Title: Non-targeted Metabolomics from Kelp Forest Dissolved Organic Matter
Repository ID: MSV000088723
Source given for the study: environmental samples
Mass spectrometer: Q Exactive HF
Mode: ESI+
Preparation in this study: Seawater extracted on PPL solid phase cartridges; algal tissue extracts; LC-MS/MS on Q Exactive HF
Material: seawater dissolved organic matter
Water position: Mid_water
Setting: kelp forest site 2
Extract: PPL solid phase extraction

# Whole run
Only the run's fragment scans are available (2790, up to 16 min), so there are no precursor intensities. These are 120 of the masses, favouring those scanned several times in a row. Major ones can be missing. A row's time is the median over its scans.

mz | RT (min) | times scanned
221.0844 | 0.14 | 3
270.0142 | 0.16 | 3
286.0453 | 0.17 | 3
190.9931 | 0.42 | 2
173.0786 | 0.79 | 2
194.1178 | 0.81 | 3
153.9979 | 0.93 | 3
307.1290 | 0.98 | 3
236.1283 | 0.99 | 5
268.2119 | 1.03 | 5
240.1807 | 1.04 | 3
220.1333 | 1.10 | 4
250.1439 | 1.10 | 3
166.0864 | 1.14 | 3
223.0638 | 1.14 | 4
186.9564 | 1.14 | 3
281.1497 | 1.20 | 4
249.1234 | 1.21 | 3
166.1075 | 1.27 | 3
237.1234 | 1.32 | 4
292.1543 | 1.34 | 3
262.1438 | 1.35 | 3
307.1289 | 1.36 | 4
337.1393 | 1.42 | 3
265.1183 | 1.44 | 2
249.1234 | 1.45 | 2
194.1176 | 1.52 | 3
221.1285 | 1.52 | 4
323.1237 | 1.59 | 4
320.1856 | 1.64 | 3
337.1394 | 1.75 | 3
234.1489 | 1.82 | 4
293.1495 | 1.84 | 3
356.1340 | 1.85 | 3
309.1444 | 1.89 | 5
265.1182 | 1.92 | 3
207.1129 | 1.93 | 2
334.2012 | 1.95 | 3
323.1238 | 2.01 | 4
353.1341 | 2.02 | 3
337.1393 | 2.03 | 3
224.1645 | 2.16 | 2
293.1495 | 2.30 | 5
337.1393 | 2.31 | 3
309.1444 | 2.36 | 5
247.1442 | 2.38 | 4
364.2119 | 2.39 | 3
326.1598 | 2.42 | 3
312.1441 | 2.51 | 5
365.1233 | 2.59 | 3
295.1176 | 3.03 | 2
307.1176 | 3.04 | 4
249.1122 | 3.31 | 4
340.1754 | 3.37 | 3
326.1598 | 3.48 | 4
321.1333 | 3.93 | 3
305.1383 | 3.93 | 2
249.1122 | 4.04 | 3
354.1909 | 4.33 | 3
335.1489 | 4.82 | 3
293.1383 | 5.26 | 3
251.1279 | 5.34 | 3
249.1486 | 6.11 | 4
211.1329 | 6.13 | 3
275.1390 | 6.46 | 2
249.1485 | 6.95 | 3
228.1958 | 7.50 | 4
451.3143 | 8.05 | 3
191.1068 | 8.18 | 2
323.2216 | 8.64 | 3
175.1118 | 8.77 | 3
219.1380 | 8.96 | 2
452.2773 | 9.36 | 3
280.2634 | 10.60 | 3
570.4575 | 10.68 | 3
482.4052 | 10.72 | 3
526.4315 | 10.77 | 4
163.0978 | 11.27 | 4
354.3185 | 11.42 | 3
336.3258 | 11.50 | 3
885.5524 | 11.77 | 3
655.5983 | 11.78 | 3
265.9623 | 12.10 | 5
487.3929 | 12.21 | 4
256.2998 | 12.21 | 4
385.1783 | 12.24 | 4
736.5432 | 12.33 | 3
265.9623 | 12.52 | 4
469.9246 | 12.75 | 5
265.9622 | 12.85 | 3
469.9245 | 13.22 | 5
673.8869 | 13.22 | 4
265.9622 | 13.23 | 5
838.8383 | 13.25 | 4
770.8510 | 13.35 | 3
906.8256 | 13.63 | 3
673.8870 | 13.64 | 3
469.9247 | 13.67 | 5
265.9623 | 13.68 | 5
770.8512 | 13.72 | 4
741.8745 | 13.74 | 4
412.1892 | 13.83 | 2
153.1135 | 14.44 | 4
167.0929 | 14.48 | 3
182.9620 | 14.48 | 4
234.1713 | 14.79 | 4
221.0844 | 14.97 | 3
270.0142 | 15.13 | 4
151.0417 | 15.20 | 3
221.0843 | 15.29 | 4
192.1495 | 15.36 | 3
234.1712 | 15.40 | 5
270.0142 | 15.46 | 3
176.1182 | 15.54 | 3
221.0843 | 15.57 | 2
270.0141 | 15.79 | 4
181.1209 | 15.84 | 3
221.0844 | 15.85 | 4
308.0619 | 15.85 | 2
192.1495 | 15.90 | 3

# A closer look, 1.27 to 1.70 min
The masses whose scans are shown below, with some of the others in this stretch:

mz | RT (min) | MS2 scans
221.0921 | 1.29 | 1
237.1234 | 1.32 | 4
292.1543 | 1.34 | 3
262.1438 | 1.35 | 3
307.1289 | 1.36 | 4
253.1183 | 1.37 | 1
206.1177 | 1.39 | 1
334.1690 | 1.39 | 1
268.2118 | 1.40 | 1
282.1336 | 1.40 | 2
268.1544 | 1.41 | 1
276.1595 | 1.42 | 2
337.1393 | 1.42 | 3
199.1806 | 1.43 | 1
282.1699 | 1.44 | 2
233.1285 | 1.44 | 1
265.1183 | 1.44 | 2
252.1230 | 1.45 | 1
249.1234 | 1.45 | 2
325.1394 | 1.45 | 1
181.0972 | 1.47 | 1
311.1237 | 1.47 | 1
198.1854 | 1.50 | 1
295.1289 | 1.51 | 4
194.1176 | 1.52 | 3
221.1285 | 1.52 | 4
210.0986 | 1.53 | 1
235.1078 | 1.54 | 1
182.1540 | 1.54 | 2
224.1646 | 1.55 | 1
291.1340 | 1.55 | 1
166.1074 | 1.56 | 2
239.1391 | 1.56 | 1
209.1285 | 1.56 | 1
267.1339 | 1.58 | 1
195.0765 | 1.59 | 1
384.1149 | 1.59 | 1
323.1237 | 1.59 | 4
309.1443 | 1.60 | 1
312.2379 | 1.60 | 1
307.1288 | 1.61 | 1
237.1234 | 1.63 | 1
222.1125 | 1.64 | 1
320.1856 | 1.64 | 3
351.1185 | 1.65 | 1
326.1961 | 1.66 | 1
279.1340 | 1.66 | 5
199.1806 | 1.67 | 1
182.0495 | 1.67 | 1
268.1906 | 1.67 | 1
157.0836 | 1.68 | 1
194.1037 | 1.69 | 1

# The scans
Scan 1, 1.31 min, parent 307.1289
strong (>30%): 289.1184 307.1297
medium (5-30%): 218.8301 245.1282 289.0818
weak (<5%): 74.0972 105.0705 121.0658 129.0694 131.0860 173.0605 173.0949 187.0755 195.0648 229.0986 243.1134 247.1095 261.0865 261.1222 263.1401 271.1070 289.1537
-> The ion is C15H19N2O5+.
Fragment ions: 307.1297 = C15H19N2O5+ (precursor) | 289.1184 = C15H17N2O4+ loss of H2O | 263.1401 = C14H19N2O3+ loss of CO2 | 245.1282 = C14H17N2O2+ loss of CH2O3 | 243.1134 = C14H15N2O2+ loss of CH2O2 + H2O | 229.0986 = C13H13N2O2+ loss of C2H6O3 | 195.0648 = C10H11O4+ | 187.0755 = C12H11O2+ | 173.0605 = C11H9O2+ | 131.0860 = C10H11+ | 129.0694 = C10H9+ | 121.0658 = C8H9O+ | 105.0705 = C8H9+ | 74.0972 = C4H12N+

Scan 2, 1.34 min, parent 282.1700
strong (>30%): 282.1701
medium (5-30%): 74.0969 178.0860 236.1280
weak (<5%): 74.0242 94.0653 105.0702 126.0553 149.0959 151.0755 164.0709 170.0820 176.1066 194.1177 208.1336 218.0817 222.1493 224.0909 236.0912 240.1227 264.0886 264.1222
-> The ion is C15H24NO4+.
Candidates for C15H23NO4 [M+H]+, with the chance of each: 17% COc1cc(CCNC(CC(C)C)C(=O)O)ccc1O | 6% CCCCCCNC(Cc1ccc(O)c(O)c1)C(=O)O | 6% 11-azaartemisinin, CC1CCC2C(C)C(O)=NC3OC4(C)CCC1C32OO4 | 3% Cycloheximide, CC1CC(C)C(=O)C(C(O)CC2CC(=O)NC(=O)C2)C1 | 68% none of these
Fragment ions: 282.1701 = C15H24NO4+ (precursor) | 240.1227 = C12H18NO4+ loss of C3H6 | 236.1280 = C13H18NO3+ loss of C2H6O | 222.1493 = C13H20NO2+ loss of C2H4O2 | 208.1336 = C12H18NO2+ loss of C3H6O2 | 194.1177 = C11H16NO2+ loss of C4H8O2 | 178.0860 = C10H12NO2+ | 176.1066 = C11H14NO+ | 170.0820 = C8H12NO3+ | 164.0709 = C9H10NO2+ | 151.0755 = C9H11O2+ | 149.0959 = C10H13O+ | 126.0553 = C6H8NO2+ | 105.0702 = C8H9+ | 94.0653 = C6H8N+ | 74.0969 = C4H12N+ | 74.0242 = C2H4NO2+

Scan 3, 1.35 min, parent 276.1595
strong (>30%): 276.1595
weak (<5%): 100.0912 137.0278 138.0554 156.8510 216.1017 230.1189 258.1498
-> The ion is C16H22NO3+.
Candidates for C16H21NO3 [M+H]+, with the chance of each: 16% Annotine, CC12CC34C5CCCN3CC=CC4(O)C1CC5OC2=O | 4% Cc1oc2ccc(C(O)CNC(C)C)cc2c(=O)c1C | 80% none of these
Fragment ions: 276.1595 = C16H22NO3+ (precursor) | 258.1498 = C16H20NO2+ loss of H2O | 230.1189 = C14H16NO2+ loss of C2H6O | 216.1017 = C13H14NO2+ loss of C3H8O | 138.0554 = C7H8NO2+

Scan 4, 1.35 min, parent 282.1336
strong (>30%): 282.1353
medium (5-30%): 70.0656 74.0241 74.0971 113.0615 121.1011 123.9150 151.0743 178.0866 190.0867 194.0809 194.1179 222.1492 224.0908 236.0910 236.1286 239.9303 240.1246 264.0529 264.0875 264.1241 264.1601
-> C14H20NO5+; most likely C14H19NO5 as [M+H]+. No structure assigned. Likely class: Carboxylic acids and derivatives.
Candidates for C14H19NO5 [M+H]+, with the chance of each: 12% CC(=O)CC(C)NC(Cc1ccc(O)c(O)c1)C(=O)O | 88% none of these
Fragment ions: 282.1353 = C14H20NO5+ (precursor) | 264.1241 = C14H18NO4+ loss of H2O | 240.1246 = C12H18NO4+ loss of C2H2O | 236.1286 = C13H18NO3+ loss of CH2O2 | 194.1179 = C11H16NO2+ loss of C3H4O3 | 194.0809 = C10H12NO3+ loss of C4H8O2 | 190.0867 = C11H12NO2+ loss of C3H8O3 | 178.0866 = C10H12NO2+ | 121.1011 = C9H13+ | 74.0971 = C4H12N+ | 74.0241 = C2H4NO2+ | 70.0656 = C4H8N+

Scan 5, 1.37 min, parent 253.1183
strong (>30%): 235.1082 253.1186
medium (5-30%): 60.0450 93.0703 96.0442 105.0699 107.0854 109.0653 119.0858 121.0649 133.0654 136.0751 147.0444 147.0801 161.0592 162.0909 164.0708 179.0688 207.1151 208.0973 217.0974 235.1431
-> The ion is C12H17N2O4+.
Fragment ions: 253.1186 = C12H17N2O4+ (precursor) | 235.1082 = C12H15N2O3+ loss of H2O | 217.0974 = C12H13N2O2+ loss of 2 H2O | 208.0973 = C11H14NO3+ loss of CH3NO | 164.0708 = C9H10NO2+ loss of C3H7NO2 | 162.0909 = C10H12NO+ loss of C2H5NO3 | 161.0592 = C10H9O2+ loss of C2H8N2O2 | 147.0801 = C10H11O+ | 147.0444 = C9H7O2+ | 136.0751 = C8H10NO+ | 133.0654 = C9H9O+ | 121.0649 = C8H9O+ | 119.0858 = C9H11+ | 109.0653 = C7H9O+ | 107.0854 = C8H11+ | 105.0699 = C8H9+ | 96.0442 = C5H6NO+ | 93.0703 = C7H9+ | 60.0450 = C2H6NO+

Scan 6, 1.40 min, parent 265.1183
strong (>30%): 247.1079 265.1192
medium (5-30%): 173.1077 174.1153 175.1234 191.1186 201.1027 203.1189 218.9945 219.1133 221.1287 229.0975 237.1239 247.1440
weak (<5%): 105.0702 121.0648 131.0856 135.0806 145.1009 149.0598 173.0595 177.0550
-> The ion is C13H17N2O4+.
Fragment ions: 265.1192 = C13H17N2O4+ (precursor) | 247.1079 = C13H15N2O3+ loss of H2O | 237.1239 = C12H17N2O3+ loss of CO | 229.0975 = C13H13N2O2+ loss of 2 H2O | 221.1287 = C12H17N2O2+ loss of CO2 | 219.1133 = C12H15N2O2+ loss of CH2O2 | 203.1189 = C12H15N2O+ loss of CH2O3 | 201.1027 = C12H13N2O+ loss of CH2O2 + H2O | 191.1186 = C11H15N2O+ loss of C2H2O3 | 177.0550 = C10H9O3+ loss of C3H8N2O | 175.1234 = C11H15N2+ loss of C2H2O4 | 174.1153 = C11H14N2+• | 173.1077 = C11H13N2+ loss of C2H4O4 | 173.0595 = C11H9O2+ loss of C2H8N2O2 | 149.0598 = C9H9O2+ | 145.1009 = C11H13+ | 135.0806 = C9H11O+ | 131.0856 = C10H11+ | 121.0648 = C8H9O+ | 105.0702 = C8H9+

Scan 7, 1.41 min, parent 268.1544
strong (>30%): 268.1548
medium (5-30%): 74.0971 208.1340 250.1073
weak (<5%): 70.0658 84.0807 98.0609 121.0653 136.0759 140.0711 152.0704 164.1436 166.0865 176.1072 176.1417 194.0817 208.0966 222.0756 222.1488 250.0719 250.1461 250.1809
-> The ion is C14H22NO4+.
Fragment ions: 268.1548 = C14H22NO4+ (precursor) | 222.1488 = C13H20NO2+ loss of CH2O2 | 208.1340 = C12H18NO2+ loss of C2H4O2 | 208.0966 = C11H14NO3+ loss of C3H8O | 194.0817 = C10H12NO3+ loss of C4H10O | 176.1072 = C11H14NO+ loss of C3H8O3 | 166.0865 = C9H12NO2+ | 164.1436 = C11H18N+ | 152.0704 = C8H10NO2+ | 140.0711 = C7H10NO2+ | 136.0759 = C8H10NO+ | 121.0653 = C8H9O+ | 98.0609 = C5H8NO+ | 84.0807 = C5H10N+ | 74.0971 = C4H12N+ | 70.0658 = C4H8N+

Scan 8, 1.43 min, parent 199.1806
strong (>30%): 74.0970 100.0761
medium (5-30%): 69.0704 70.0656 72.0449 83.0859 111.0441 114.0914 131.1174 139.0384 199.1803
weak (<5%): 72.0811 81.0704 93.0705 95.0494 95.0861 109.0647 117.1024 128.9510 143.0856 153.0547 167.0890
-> C11H23N2O+; most likely C11H22N2O as [M+H]+. No structure assigned. Likely class: Organic carbonic acids and derivatives.
Candidates for C11H22N2O [M+H]+, with the chance of each: 20% 3-cyclohexyl-1,1-diethylurea, CCN(CC)C(=O)NC1CCCCC1 | 80% none of these
Fragment ions: 199.1803 = C11H23N2O+ (precursor) | 131.1174 = C6H15N2O+ loss of C5H8 | 114.0914 = C6H12NO+ loss of C5H11N | 100.0761 = C5H10NO+ loss of C6H13N | 95.0494 = C6H7O+ | 83.0859 = C6H11+ | 74.0970 = C4H12N+ | 72.0449 = C3H6NO+ | 70.0656 = C4H8N+ | 69.0704 = C5H9+

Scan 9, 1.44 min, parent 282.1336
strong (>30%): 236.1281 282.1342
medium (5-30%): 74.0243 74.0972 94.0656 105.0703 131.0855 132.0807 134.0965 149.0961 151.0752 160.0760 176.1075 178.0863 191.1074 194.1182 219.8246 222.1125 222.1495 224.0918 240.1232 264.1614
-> C14H20NO5+; most likely C14H19NO5 as [M+H]+. No structure assigned.
Candidates for C14H19NO5 [M+H]+, with the chance of each: 22% CC(=O)C=CC=C(C)C1CNC(C(=O)O)C1CC(=O)O (in silico) | 78% none of these
Fragment ions: 282.1342 = C14H20NO5+ (precursor) | 240.1232 = C12H18NO4+ loss of C2H2O | 236.1281 = C13H18NO3+ loss of CH2O2 | 224.0918 = C11H14NO4+ loss of C3H6O | 222.1125 = C12H16NO3+ loss of C2H4O2 | 194.1182 = C11H16NO2+ loss of C3H4O3 | 191.1074 = C12H15O2+ loss of C2H5NO3 | 178.0863 = C10H12NO2+ | 176.1075 = C11H14NO+ | 160.0760 = C10H10NO+ | 151.0752 = C9H11O2+ | 149.0961 = C10H13O+ | 134.0965 = C9H12N+ | 132.0807 = C9H10N+ | 131.0855 = C10H11+ | 105.0703 = C8H9+ | 94.0656 = C6H8N+ | 74.0972 = C4H12N+ | 74.0243 = C2H4NO2+

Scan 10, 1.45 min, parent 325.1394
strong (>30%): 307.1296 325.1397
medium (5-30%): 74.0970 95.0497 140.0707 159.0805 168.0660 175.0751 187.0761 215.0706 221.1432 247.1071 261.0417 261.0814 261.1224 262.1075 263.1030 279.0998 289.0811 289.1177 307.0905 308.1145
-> The ion is C15H21N2O6+.
Fragment ions: 325.1397 = C15H21N2O6+ (precursor) | 308.1145 = C15H18NO6+ loss of NH3 | 307.1296 = C15H19N2O5+ loss of H2O | 263.1030 = C13H15N2O4+ loss of C2H6O2 | 262.1075 = C14H16NO4+ loss of CH5NO2 | 215.0706 = C13H11O3+ | 187.0761 = C12H11O2+ | 175.0751 = C11H11O2+ | 168.0660 = C8H10NO3+ | 159.0805 = C11H11O+ | 140.0707 = C7H10NO2+ | 95.0497 = C6H7O+ | 74.0970 = C4H12N+

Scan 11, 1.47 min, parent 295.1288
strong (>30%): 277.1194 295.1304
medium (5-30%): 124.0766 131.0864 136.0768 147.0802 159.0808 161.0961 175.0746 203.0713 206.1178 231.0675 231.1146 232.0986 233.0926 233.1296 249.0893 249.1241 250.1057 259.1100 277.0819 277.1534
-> The ion is C14H19N2O5+.
Fragment ions: 295.1304 = C14H19N2O5+ (precursor) | 277.1194 = C14H17N2O4+ loss of H2O | 249.1241 = C13H17N2O3+ loss of CH2O2 | 233.1296 = C13H17N2O2+ loss of CH2O3 | 233.0926 = C12H13N2O3+ loss of C2H6O2 | 206.1178 = C12H16NO2+ loss of C2H3NO3 | 203.0713 = C12H11O3+ loss of C2H8N2O2 | 161.0961 = C11H13O+ | 159.0808 = C11H11O+ | 147.0802 = C10H11O+ | 136.0768 = C8H10NO+ | 131.0864 = C10H11+ | 124.0766 = C7H10NO+

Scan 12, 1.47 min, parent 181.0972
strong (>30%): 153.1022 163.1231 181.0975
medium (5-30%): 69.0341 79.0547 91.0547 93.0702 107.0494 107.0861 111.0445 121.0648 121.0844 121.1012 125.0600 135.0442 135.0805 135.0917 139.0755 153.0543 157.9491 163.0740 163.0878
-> The ion is C9H13N2O2+.
Fragment ions: 181.0975 = C9H13N2O2+ (precursor) | 163.0878 = C9H11N2O+ loss of H2O | 153.1022 = C8H13N2O+ loss of CO | 139.0755 = C8H11O2+ loss of CH2N2 | 135.0917 = C8H11N2+ loss of CH2O2 | 135.0442 = C8H7O2+ loss of CH6N2 | 125.0600 = C7H9O2+ loss of C2H4N2 | 121.0648 = C8H9O+ loss of CH4N2O | 111.0445 = C6H7O2+ loss of C3H6N2 | 107.0861 = C8H11+ loss of CH2N2O2 | 107.0494 = C7H7O+ loss of C2H6N2O | 93.0702 = C7H9+ loss of C2H4N2O2 | 91.0547 = C7H7+ loss of C2H6N2O2 | 79.0547 = C6H7+ | 69.0341 = C4H5O+

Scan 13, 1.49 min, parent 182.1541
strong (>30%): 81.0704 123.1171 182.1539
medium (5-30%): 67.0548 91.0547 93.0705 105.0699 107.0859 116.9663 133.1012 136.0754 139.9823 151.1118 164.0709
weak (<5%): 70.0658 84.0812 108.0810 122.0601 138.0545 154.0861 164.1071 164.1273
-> The ion is C11H20NO+.
Fragment ions: 182.1539 = C11H20NO+ (precursor) | 151.1118 = C10H15O+ loss of CH5N | 133.1012 = C10H13+ | 123.1171 = C9H15+ loss of C2H5NO | 108.0810 = C7H10N+ loss of C4H10O | 107.0859 = C8H11+ loss of C3H9NO | 105.0699 = C8H9+ | 93.0705 = C7H9+ loss of C4H11NO | 91.0547 = C7H7+ | 84.0812 = C5H10N+ loss of C6H10O | 81.0704 = C6H9+ | 70.0658 = C4H8N+ | 67.0548 = C5H7+

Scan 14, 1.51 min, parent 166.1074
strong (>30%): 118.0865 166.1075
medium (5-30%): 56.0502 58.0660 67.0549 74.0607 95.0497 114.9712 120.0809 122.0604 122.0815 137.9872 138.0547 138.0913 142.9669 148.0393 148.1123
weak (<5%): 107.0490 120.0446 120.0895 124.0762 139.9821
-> The ion is C6H16NO4+.
Candidates for C6H15NO4 [M+H]+, with the chance of each: 45% 2-hydroxy-N,N-bis(2-hydroxyethyl)ethanamine oxide, [O-][N+](CCO)(CCO)CCO | 55% none of these
Fragment ions: 166.1075 = C6H16NO4+ (precursor) | 122.0815 = C4H12NO3+ loss of C2H4O | 118.0865 = C5H12NO2+ loss of CH4O2 | 95.0497 = C6H7O+ | 74.0607 = C3H8NO+ loss of C3H8O3 | 67.0549 = C5H7+ | 58.0660 = C3H8N+ | 56.0502 = C3H6N+

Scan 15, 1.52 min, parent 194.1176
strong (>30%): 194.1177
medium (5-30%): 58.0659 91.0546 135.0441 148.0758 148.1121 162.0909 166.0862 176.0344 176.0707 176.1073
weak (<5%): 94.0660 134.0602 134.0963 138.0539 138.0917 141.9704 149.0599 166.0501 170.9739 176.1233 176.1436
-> The ion is C11H16NO2+.
Fragment ions: 194.1177 = C11H16NO2+ (precursor) | 176.1073 = C11H14NO+ loss of H2O | 166.0862 = C9H12NO2+ loss of C2H4 | 162.0909 = C10H12NO+ loss of CH4O | 149.0599 = C9H9O2+ loss of C2H7N | 148.1121 = C10H14N+ loss of CH2O2 | 148.0758 = C9H10NO+ loss of C2H6O | 138.0917 = C8H12NO+ loss of C3H4O | 135.0441 = C8H7O2+ loss of C3H9N | 134.0963 = C9H12N+ loss of C2H4O2 | 134.0602 = C8H8NO+ loss of C3H8O | 94.0660 = C6H8N+ | 91.0546 = C7H7+ | 58.0659 = C3H8N+

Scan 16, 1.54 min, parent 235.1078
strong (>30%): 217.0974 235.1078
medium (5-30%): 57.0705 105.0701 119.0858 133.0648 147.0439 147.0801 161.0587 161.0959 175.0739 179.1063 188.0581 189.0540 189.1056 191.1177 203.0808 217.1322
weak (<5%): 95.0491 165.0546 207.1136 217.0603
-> The ion is C12H15N2O3+.
Fragment ions: 235.1078 = C12H15N2O3+ (precursor) | 217.0974 = C12H13N2O2+ loss of H2O | 207.1136 = C11H15N2O2+ loss of CO | 191.1177 = C11H15N2O+ loss of CO2 | 179.1063 = C11H15O2+ loss of CN2O | 165.0546 = C9H9O3+ loss of C3H6N2 | 161.0959 = C11H13O+ loss of CH2N2O2 | 147.0801 = C10H11O+ loss of C2H4N2O2 | 147.0439 = C9H7O2+ loss of C3H8N2O | 133.0648 = C9H9O+ | 119.0858 = C9H11+ | 105.0701 = C8H9+ | 95.0491 = C6H7O+ | 57.0705 = C4H9+

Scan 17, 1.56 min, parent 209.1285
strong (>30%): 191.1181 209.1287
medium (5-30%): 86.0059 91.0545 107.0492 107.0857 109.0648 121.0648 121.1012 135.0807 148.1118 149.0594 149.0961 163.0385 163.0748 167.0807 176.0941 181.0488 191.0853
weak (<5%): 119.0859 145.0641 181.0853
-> The ion is C11H17N2O2+.
Fragment ions: 209.1287 = C11H17N2O2+ (precursor) | 191.1181 = C11H15N2O+ loss of H2O | 163.0748 = C10H11O2+ loss of CH6N2 | 149.0961 = C10H13O+ loss of CH4N2O | 149.0594 = C9H9O2+ loss of C2H8N2 | 148.1118 = C10H14N+ loss of CH3NO2 | 135.0807 = C9H11O+ loss of C2H6N2O | 121.1012 = C9H13+ loss of C2H4N2O2 | 121.0648 = C8H9O+ loss of C3H8N2O | 119.0859 = C9H11+ loss of C2H6N2O2 | 109.0648 = C7H9O+ | 107.0857 = C8H11+ | 107.0492 = C7H7O+ | 91.0545 = C7H7+

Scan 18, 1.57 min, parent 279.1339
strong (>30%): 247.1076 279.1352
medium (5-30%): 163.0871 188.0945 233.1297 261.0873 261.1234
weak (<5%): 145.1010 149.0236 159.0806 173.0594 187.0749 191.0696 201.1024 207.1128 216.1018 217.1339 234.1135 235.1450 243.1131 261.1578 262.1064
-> The ion is C14H19N2O4+.
Fragment ions: 279.1352 = C14H19N2O4+ (precursor) | 261.1234 = C14H17N2O3+ loss of H2O | 247.1076 = C13H15N2O3+ loss of CH4O | 243.1131 = C14H15N2O2+ loss of 2 H2O | 235.1450 = C13H19N2O2+ loss of CO2 | 234.1135 = C13H16NO3+ loss of CH3NO | 233.1297 = C13H17N2O2+ loss of CH2O2 | 217.1339 = C13H17N2O+ loss of CH2O3 | 216.1018 = C13H14NO2+ loss of CH5NO2 | 207.1128 = C11H15N2O2+ loss of C3H4O2 | 201.1024 = C12H13N2O+ loss of C2H6O3 | 188.0945 = C11H12N2O+• | 173.0594 = C11H9O2+ | 163.0871 = C9H11N2O+ | 159.0806 = C11H11O+ | 149.0236 = C8H5O3+ | 145.1010 = C11H13+

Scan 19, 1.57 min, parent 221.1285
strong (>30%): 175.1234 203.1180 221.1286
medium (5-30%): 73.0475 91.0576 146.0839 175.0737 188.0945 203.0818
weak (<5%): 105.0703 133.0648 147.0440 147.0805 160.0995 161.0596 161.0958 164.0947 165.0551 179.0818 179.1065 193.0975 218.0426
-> The ion is C12H17N2O2+.
Fragment ions: 221.1286 = C12H17N2O2+ (precursor) | 203.1180 = C12H15N2O+ loss of H2O | 179.0818 = C9H11N2O2+ loss of C3H6 | 175.1234 = C11H15N2+ loss of CH2O2 | 161.0958 = C11H13O+ loss of CH4N2O | 147.0805 = C10H11O+ loss of C2H6N2O | 146.0839 = C9H10N2+• | 105.0703 = C8H9+

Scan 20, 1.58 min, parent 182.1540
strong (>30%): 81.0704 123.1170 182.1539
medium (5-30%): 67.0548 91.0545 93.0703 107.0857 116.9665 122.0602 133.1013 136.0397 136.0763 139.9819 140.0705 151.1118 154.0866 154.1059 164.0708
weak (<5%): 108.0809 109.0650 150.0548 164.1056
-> The ion is C11H20NO+.
Fragment ions: 182.1539 = C11H20NO+ (precursor) | 151.1118 = C10H15O+ loss of CH5N | 133.1013 = C10H13+ | 123.1170 = C9H15+ loss of C2H5NO | 109.0650 = C7H9O+ loss of C4H11N | 108.0809 = C7H10N+ loss of C4H10O | 107.0857 = C8H11+ loss of C3H9NO | 93.0703 = C7H9+ loss of C4H11NO | 91.0545 = C7H7+ | 81.0704 = C6H9+ | 67.0548 = C5H7+

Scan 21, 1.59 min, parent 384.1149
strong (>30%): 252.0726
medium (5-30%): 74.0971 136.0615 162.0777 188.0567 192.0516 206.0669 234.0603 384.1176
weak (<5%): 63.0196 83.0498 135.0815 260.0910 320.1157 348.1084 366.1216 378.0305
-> [M+H]+ of C14H17N5O8. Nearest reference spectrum S-N6-succinyladenosine, O=C(O)CC(Nc1ncnc2c1ncn2C1OC(CO)C(O)C1O)C(=O)O; the fit is partial, so an isomer is as likely.
Fragment ions: 384.1176 = C14H18N5O8+ (precursor) | 234.0603 = C6H10N4O6+• | 162.0777 = C7H8N5+

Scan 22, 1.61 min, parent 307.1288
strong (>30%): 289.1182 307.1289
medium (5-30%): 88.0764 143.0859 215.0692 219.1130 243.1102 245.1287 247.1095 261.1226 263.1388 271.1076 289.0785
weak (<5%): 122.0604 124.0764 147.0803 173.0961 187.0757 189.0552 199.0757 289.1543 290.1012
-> The ion is C15H19N2O5+.
Fragment ions: 307.1289 = C15H19N2O5+ (precursor) | 289.1182 = C15H17N2O4+ loss of H2O | 271.1076 = C15H15N2O3+ loss of 2 H2O | 263.1388 = C14H19N2O3+ loss of CO2 | 245.1287 = C14H17N2O2+ loss of CH2O3 | 243.1102 = C11H17NO5+• | 219.1130 = C12H15N2O2+ loss of C3H4O3 | 199.0757 = C13H11O2+ | 189.0552 = C11H9O3+ | 187.0757 = C12H11O2+ | 173.0961 = C12H13O+ | 147.0803 = C10H11O+ | 143.0859 = C11H11+ | 124.0764 = C7H10NO+ | 122.0604 = C7H8NO+ | 88.0764 = C4H10NO+

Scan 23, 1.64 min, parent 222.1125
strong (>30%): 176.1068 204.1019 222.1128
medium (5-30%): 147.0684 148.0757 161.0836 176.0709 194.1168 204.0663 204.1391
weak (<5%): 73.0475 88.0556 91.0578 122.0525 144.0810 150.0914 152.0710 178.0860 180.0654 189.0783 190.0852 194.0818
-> C12H16NO3+; most likely C12H15NO3 as [M+H]+. No structure assigned.
Fragment ions: 222.1128 = C12H16NO3+ (precursor) | 204.1019 = C12H14NO2+ loss of H2O | 194.0818 = C10H12NO3+ loss of C2H4 | 180.0654 = C9H10NO3+ loss of C3H6 | 178.0860 = C10H12NO2+ loss of C2H4O | 176.1068 = C11H14NO+ loss of CH2O2 | 176.0709 = C10H10NO2+ loss of C2H6O | 161.0836 = C10H11NO+• | 152.0710 = C8H10NO2+ loss of C4H6O | 150.0914 = C9H12NO+ loss of C3H4O2 | 148.0757 = C9H10NO+ loss of C3H6O2 | 147.0684 = C9H9NO+• | 144.0810 = C10H10N+ loss of C2H6O3

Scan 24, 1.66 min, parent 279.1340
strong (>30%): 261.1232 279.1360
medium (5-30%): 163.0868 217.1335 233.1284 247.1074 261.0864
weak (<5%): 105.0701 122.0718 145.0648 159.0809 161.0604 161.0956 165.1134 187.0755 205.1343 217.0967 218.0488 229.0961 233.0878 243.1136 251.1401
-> The ion is C14H19N2O4+.
Fragment ions: 279.1360 = C14H19N2O4+ (precursor) | 261.1232 = C14H17N2O3+ loss of H2O | 251.1401 = C13H19N2O3+ loss of CO | 243.1136 = C14H15N2O2+ loss of 2 H2O | 233.1284 = C13H17N2O2+ loss of CH2O2 | 217.1335 = C13H17N2O+ loss of CH2O3 | 205.1343 = C12H17N2O+ loss of C2H2O3 | 187.0755 = C12H11O2+ loss of C2H8N2O2 | 163.0868 = C9H11N2O+ | 161.0956 = C11H13O+ | 161.0604 = C10H9O2+ | 159.0809 = C11H11O+ | 145.0648 = C10H9O+ | 105.0701 = C8H9+

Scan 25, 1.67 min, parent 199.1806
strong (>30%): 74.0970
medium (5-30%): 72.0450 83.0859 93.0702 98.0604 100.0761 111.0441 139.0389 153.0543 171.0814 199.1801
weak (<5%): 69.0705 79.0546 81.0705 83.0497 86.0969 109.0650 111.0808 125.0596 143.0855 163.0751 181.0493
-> C11H23N2O+; most likely C11H22N2O as [M+H]+. No structure assigned. Likely class: Organic carbonic acids and derivatives.
Candidates for C11H22N2O [M+H]+, with the chance of each: 20% 3-cyclohexyl-1,1-diethylurea, CCN(CC)C(=O)NC1CCCCC1 | 80% none of these
Fragment ions: 199.1801 = C11H23N2O+ (precursor) | 100.0761 = C5H10NO+ loss of C6H13N | 98.0604 = C5H8NO+ | 93.0702 = C7H9+ | 86.0969 = C5H12N+ | 83.0859 = C6H11+ | 83.0497 = C5H7O+ | 81.0705 = C6H9+ | 74.0970 = C4H12N+ | 72.0450 = C3H6NO+ | 69.0705 = C5H9+

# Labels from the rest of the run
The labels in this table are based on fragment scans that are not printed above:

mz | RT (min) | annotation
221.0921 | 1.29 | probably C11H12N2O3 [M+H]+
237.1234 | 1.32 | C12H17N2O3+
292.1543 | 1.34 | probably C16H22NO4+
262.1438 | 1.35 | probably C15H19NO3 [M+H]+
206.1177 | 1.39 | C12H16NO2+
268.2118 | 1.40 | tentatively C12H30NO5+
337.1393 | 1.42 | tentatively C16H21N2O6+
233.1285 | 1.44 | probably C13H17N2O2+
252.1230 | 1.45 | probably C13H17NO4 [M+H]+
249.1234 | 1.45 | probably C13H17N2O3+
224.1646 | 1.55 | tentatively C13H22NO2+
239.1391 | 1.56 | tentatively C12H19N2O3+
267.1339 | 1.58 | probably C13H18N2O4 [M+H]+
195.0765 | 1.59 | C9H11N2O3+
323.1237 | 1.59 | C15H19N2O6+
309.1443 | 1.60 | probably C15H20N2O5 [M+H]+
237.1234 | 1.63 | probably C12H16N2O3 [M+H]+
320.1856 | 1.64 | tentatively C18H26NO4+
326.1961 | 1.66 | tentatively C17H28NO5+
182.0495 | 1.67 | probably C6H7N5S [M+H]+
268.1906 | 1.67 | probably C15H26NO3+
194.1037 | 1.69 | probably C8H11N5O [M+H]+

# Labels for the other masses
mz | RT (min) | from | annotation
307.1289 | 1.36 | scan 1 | C15H19N2O5+
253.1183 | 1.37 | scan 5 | C12H17N2O4+
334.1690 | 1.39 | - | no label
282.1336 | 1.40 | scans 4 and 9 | probably C14H19NO5 [M+H]+
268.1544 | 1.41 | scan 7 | C14H22NO4+
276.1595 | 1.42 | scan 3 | C16H22NO3+
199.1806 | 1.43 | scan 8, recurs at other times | probably C11H22N2O [M+H]+ (perhaps background, or a peak's tail)
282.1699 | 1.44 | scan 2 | C15H24NO4+
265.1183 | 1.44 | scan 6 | C13H17N2O4+
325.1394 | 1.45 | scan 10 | C15H21N2O6+
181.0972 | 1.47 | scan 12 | C9H13N2O2+
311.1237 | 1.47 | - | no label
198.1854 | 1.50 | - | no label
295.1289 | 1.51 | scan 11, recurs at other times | C14H19N2O5+ (perhaps background, or a peak's tail)
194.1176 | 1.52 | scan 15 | C11H16NO2+
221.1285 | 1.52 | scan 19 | C12H17N2O2+
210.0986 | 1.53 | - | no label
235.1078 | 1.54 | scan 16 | C12H15N2O3+
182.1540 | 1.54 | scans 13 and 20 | C11H20NO+
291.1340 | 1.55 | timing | probably [M+H-H2O]+ of the molecule that gives 309.1443 (C15H20N2O5)
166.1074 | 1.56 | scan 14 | C6H16NO4+
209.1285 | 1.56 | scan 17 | C11H17N2O2+
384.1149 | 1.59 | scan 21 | tentatively S-N6-succinyladenosine or an isomer, C14H17N5O8 [M+H]+
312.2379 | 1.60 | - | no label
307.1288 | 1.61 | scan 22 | C15H19N2O5+
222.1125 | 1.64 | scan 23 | probably C12H15NO3 [M+H]+
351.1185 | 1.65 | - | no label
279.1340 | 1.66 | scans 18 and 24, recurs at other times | C14H19N2O4+ (perhaps background, or a peak's tail)
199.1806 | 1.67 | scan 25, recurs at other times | probably C11H22N2O [M+H]+ (perhaps background, or a peak's tail)
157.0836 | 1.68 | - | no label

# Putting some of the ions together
- At 1.60 min, 2 masses probably come from one molecule, C15H20N2O5: 309.1443 [M+H]+ and 291.1340 [M+H-H2O]+.